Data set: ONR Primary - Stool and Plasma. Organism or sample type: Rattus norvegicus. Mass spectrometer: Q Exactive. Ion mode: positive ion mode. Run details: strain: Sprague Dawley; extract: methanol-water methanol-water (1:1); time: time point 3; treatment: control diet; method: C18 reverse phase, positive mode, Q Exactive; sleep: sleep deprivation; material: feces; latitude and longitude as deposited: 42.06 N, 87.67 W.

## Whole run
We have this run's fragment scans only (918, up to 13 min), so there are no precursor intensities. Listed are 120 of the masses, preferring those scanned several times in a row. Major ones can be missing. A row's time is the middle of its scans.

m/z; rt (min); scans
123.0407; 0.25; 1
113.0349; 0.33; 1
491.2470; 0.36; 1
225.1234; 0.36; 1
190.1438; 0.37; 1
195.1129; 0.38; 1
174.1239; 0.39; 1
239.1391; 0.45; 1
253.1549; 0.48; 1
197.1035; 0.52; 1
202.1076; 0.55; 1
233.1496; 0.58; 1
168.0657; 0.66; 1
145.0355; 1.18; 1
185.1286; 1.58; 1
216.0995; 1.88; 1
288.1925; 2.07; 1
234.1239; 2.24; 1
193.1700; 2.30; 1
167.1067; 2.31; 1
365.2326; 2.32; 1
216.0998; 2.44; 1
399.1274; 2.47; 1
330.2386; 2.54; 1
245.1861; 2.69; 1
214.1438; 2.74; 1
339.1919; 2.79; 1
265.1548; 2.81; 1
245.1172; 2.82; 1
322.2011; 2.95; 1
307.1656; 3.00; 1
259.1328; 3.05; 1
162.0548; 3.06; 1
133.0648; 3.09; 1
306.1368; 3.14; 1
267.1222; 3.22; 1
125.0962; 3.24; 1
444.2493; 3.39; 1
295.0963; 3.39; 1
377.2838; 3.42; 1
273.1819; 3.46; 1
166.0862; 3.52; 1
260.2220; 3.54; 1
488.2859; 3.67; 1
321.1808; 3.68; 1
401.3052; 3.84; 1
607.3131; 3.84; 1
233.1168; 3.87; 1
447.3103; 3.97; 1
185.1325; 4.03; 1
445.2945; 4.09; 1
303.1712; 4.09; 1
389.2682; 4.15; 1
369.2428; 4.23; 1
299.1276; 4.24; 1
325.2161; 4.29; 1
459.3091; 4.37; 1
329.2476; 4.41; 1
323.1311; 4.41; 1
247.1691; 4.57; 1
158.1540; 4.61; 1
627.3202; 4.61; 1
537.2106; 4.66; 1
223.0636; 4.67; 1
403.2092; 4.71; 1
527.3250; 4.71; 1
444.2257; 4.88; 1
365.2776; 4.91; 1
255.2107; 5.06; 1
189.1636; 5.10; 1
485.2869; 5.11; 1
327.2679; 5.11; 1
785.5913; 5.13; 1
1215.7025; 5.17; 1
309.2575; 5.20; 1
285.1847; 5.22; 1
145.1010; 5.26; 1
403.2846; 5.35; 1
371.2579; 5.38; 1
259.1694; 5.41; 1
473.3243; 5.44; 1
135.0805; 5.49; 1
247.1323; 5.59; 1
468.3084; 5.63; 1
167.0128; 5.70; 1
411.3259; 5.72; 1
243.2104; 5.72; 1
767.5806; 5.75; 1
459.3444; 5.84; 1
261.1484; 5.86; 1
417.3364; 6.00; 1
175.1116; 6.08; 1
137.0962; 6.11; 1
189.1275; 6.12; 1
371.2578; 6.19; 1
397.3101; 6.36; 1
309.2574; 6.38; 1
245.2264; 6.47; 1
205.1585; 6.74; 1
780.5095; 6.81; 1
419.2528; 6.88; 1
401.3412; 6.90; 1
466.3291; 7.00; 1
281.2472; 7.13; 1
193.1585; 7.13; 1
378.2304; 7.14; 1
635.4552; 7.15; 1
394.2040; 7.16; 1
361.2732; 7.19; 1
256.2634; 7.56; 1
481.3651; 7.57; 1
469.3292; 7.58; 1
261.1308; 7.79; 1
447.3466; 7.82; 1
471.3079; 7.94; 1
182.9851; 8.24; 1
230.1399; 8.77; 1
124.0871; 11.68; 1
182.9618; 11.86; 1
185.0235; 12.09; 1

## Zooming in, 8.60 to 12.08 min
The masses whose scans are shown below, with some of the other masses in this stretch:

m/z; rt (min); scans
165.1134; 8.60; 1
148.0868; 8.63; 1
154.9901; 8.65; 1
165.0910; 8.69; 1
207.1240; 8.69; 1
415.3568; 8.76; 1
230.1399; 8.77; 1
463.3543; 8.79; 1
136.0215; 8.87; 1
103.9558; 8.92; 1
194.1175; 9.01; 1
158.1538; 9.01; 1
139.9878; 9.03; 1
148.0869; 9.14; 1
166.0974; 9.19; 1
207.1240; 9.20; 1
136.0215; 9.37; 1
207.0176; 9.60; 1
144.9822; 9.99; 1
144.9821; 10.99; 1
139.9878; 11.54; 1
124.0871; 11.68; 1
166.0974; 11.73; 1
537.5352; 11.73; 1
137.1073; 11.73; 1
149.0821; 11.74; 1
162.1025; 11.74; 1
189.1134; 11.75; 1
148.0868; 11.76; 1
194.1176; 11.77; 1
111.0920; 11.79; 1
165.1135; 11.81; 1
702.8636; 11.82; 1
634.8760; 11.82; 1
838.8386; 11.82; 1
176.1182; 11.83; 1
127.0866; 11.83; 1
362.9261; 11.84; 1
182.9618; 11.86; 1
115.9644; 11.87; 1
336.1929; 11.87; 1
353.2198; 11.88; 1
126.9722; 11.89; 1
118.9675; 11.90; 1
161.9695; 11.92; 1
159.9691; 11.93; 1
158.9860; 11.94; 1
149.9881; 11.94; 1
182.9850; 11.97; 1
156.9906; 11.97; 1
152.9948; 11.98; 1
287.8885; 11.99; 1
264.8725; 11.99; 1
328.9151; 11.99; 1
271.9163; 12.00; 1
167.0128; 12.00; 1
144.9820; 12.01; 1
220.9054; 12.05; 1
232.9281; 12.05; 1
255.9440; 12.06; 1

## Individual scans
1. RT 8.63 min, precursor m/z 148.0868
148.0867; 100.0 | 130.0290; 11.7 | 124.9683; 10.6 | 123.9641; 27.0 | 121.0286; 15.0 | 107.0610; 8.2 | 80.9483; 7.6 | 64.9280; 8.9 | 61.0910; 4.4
Best ion formula, uncertain: C8H10N3+.

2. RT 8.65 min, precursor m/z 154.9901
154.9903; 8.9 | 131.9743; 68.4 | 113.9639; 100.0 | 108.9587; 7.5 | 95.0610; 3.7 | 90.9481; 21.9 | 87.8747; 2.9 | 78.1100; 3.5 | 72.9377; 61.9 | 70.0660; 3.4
Likely inorganic or metal-containing ion.

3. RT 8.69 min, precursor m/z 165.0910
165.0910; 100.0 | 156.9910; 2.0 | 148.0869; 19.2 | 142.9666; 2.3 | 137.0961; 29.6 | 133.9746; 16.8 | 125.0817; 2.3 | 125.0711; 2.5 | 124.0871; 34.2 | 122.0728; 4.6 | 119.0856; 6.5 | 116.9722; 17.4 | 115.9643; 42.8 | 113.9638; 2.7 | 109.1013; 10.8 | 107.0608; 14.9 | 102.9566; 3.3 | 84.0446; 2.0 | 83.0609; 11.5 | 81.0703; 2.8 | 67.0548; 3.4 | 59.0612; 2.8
Best ion formula, uncertain: C10H13O2+.

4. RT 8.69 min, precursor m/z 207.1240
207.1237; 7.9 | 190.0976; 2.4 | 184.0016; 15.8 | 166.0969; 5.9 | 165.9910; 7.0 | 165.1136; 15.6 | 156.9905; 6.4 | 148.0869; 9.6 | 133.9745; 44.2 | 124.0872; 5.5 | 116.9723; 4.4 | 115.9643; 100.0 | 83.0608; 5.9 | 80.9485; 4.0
Composition C10H15N4O+; not identified further. A better scan would help confirm this. Some main peaks are unassigned, so the spectrum may be mixed.

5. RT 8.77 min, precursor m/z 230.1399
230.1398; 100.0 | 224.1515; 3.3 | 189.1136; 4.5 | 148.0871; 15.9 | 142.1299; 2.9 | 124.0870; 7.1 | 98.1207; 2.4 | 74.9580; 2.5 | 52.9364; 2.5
Best ion formula, uncertain: C12H16N5+.
Fragment ions:
  124.0870 C6H10N3+
  148.0871 C8H10N3+ (loss of C4H6N2)
  189.1136 C10H13N4+ (loss of C2H3N)
  230.1398 precursor

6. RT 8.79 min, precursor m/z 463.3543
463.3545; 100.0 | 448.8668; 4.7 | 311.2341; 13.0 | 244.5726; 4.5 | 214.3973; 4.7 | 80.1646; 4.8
Best ion formula, uncertain: C30H48NaO2+. A better scan would help confirm this.

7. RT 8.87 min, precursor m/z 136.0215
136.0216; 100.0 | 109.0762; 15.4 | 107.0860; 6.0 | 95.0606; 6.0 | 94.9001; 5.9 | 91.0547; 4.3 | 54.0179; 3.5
No annotation.

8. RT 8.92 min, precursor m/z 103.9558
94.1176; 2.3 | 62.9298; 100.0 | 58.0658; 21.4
Likely inorganic or metal-containing ion. A better scan would help confirm this.

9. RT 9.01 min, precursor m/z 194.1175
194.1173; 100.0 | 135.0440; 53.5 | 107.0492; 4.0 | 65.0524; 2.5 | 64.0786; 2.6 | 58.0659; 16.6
Tentatively (4-carboxyphenyl)methyl-trimethylazanium, C[N+](C)(C)Cc1ccc(C(=O)O)cc1 (C11H16NO2, [M]+).
Fragment ions:
  58.0659 C3H8N+
  107.0492 C7H7O+ (loss of C4H9NO)
  135.0440 C8H7O2+ (loss of C3H9N)
  194.1173 precursor
Ranked candidates for C11H16NO2 [M]+:
  (4-carboxyphenyl)methyl-trimethylazanium, C[N+](C)(C)Cc1ccc(C(=O)O)cc1: 0.58
  (3-carboxyphenyl)methyl-trimethylazanium, C[N+](C)(C)Cc1cccc(C(=O)O)c1: 0.06
  something else: 0.36

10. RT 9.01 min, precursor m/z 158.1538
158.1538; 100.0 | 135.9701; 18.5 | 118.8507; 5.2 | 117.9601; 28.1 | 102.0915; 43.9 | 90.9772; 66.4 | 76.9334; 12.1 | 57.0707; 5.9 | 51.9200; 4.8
Likely formula C9H19NO ([M+H]+, ion C9H20NO+).

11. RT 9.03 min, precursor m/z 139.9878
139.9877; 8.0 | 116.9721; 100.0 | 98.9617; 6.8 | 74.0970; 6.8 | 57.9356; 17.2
Likely inorganic or metal-containing ion. A better scan would help confirm this.

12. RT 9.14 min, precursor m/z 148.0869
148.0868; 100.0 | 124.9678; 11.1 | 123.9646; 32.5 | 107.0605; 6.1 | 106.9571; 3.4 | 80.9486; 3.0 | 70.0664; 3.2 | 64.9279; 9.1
Best ion formula, uncertain: C8H10N3+.

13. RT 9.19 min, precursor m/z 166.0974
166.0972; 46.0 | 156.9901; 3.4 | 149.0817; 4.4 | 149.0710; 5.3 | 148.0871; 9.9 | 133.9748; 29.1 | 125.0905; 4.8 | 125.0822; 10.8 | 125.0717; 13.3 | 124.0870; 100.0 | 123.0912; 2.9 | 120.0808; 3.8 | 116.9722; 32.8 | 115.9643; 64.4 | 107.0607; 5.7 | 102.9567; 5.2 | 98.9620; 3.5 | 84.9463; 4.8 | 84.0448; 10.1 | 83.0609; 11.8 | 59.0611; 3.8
Composition C8H12N3O+; not identified further. A better scan would help confirm this.

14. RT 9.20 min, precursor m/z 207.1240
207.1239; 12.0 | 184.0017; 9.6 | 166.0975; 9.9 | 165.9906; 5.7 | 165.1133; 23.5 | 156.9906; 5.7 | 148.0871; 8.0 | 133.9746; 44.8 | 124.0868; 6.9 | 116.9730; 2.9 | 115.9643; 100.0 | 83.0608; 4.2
Composition C10H15N4O+; not identified further. A better scan would help confirm this. Some main peaks are unassigned, so the spectrum may be mixed.

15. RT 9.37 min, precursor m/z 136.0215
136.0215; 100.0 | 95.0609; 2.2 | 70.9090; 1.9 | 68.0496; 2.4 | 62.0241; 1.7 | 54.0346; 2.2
Best ion formula, uncertain: C7H6NS+.

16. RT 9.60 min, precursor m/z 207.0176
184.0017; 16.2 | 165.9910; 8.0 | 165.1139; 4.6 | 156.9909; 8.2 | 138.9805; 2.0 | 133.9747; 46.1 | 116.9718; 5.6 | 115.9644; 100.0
Likely inorganic or metal-containing ion. A better scan would help confirm this.

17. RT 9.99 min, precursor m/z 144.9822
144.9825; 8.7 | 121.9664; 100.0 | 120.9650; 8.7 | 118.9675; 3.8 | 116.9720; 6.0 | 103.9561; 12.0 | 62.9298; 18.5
Likely inorganic or metal-containing ion.

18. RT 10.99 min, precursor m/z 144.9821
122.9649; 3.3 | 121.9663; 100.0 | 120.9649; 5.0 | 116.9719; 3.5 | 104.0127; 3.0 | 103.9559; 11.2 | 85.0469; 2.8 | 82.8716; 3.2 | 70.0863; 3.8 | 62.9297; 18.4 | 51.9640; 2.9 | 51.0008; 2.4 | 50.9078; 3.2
Likely inorganic or metal-containing ion.

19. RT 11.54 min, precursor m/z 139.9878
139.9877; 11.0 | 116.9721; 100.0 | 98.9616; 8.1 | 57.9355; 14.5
Likely inorganic or metal-containing ion.

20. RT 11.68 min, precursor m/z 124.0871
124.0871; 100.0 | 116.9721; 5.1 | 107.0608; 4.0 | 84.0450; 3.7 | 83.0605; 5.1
Composition C6H10N3+; not identified further. Class: Diazines.
Fragment ions:
  83.0605 C4H7N2+ (loss of C2H3N)
  107.0608 C6H7N2+ (loss of NH3)
  124.0871 precursor

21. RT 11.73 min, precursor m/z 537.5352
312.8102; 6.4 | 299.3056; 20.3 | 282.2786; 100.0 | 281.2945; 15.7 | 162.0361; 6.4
Tentatively N-[2-(hexadecanoylamino)ethyl]hexadecanamide, CCCCCCCCCCCCCCCC(=O)NCCNC(=O)CCCCCCCCCCCCCCC or a related isomer (C34H68N2O2, [M+H]+). Class: Fatty Acyls.
Fragment ions:
  281.2945 C18H37N2+
  282.2786 C18H36NO+
  299.3056 C18H39N2O+

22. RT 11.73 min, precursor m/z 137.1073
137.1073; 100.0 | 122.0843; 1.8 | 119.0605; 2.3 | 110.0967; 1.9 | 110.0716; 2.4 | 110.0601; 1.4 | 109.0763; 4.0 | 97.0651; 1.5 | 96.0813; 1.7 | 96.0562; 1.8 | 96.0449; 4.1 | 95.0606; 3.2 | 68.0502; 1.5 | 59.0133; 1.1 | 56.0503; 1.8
Composition C8H13N2+; not identified further.
Fragment ions:
  56.0503 C3H6N+ (loss of C5H7N)
  68.0502 C4H6N+ (loss of C4H7N)
  95.0606 C5H7N2+ (loss of C3H6)
  96.0813 C6H10N+ (loss of C2H3N)
  109.0763 C6H9N2+ (loss of C2H4)
  110.0967 C7H12N+ (loss of HCN)
  122.0843 C7H10N2+•
  137.1073 precursor

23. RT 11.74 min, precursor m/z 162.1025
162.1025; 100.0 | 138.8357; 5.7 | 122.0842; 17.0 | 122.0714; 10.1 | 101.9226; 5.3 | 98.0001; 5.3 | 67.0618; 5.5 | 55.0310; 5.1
Likely formula C9H11N3 ([M+H]+, ion C9H12N3+).
Fragment ions:
  122.0714 C6H8N3+ (loss of C3H4)
  122.0842 C7H10N2+•
  162.1025 precursor

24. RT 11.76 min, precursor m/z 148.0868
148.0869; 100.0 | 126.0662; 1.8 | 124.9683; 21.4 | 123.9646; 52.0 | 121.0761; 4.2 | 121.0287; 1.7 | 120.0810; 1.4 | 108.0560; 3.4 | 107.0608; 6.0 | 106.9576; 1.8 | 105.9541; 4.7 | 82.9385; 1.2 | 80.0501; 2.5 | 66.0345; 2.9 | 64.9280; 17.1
Likely formula C8H9N3 ([M+H]+, ion C8H10N3+).

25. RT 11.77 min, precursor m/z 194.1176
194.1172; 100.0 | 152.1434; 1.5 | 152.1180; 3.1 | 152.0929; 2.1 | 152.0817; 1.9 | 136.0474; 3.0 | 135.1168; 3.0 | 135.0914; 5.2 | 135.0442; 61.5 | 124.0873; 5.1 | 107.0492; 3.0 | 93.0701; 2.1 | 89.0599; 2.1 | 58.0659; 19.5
Tentatively (4-carboxyphenyl)methyl-trimethylazanium, C[N+](C)(C)Cc1ccc(C(=O)O)cc1 (C11H16NO2, [M]+).
Fragment ions:
  58.0659 C3H8N+
  107.0492 C7H7O+ (loss of C4H9NO)
  135.0442 C8H7O2+ (loss of C3H9N)
  135.1168 C10H15+ (loss of CHNO2)
  194.1172 precursor
Ranked candidates for C11H16NO2 [M]+:
  (4-carboxyphenyl)methyl-trimethylazanium, C[N+](C)(C)Cc1ccc(C(=O)O)cc1: 0.55
  (3-carboxyphenyl)methyl-trimethylazanium, C[N+](C)(C)Cc1cccc(C(=O)O)c1: 0.06
  something else: 0.39

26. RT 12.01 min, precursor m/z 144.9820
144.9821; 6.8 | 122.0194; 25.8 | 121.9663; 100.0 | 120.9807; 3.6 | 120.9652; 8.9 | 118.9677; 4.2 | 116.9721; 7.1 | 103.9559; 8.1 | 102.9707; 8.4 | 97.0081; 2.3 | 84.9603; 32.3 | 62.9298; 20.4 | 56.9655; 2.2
Likely inorganic or metal-containing ion.

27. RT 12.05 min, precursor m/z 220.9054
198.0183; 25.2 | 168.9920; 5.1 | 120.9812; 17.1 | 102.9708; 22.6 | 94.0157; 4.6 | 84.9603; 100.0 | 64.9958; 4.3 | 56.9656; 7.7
Likely inorganic or metal-containing ion.

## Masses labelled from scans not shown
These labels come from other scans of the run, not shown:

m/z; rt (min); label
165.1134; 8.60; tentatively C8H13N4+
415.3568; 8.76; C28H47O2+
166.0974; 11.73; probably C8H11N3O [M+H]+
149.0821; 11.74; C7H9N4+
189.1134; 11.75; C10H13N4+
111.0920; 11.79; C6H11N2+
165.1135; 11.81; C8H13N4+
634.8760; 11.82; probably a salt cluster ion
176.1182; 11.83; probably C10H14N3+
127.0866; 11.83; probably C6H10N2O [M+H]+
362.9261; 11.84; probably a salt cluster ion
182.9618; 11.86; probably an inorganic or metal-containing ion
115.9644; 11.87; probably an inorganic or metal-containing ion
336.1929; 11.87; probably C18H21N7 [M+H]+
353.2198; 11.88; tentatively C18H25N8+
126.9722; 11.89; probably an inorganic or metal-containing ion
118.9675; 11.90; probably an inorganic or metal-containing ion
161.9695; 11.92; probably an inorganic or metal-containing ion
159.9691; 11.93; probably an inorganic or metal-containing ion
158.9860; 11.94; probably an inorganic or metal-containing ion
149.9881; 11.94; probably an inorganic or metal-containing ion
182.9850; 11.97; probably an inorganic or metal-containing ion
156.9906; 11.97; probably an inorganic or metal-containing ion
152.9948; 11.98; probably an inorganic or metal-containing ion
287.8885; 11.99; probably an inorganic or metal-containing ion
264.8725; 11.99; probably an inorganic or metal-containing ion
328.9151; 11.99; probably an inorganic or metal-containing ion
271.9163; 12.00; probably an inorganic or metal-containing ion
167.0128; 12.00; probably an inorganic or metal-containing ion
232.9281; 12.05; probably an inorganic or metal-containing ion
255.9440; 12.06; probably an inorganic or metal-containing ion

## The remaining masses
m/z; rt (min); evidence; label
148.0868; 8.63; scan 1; tentatively C8H10N3+
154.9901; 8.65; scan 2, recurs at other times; probably an inorganic or metal-containing ion (perhaps background, or a peak's tail)
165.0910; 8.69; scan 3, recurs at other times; tentatively C10H13O2+ (perhaps background, or a peak's tail)
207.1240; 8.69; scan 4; probably C10H15N4O+ (the spectrum may be mixed)
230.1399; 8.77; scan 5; tentatively C12H16N5+
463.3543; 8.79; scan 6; tentatively C30H48NaO2+
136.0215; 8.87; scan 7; unknown
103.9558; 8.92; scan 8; probably an inorganic or metal-containing ion
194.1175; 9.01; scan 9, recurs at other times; tentatively (4-carboxyphenyl)methyl-trimethylazanium, C11H16NO2 [M]+, usually a lab contaminant (perhaps background, or a peak's tail)
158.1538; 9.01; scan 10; probably C9H19NO [M+H]+
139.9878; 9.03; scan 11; probably an inorganic or metal-containing ion
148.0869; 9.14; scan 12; tentatively C8H10N3+
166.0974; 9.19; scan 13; probably C8H12N3O+
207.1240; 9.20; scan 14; probably C10H15N4O+ (the spectrum may be mixed)
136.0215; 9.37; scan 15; tentatively C7H6NS+
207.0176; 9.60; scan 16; probably an inorganic or metal-containing ion
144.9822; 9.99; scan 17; probably an inorganic or metal-containing ion
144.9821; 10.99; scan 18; probably an inorganic or metal-containing ion
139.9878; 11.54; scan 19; probably an inorganic or metal-containing ion
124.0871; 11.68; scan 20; C6H10N3+
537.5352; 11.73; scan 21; tentatively N-[2-(hexadecanoylamino)ethyl]hexadecanamide or an isomer, C34H68N2O2 [M+H]+, usually a lab contaminant
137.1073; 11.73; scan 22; C8H13N2+
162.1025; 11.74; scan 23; probably C9H11N3 [M+H]+
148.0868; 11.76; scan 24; probably C8H9N3 [M+H]+
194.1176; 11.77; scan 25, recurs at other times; tentatively (4-carboxyphenyl)methyl-trimethylazanium, C11H16NO2 [M]+, usually a lab contaminant (perhaps background, or a peak's tail)
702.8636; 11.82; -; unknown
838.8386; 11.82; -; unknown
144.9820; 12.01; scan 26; probably an inorganic or metal-containing ion
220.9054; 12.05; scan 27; probably an inorganic or metal-containing ion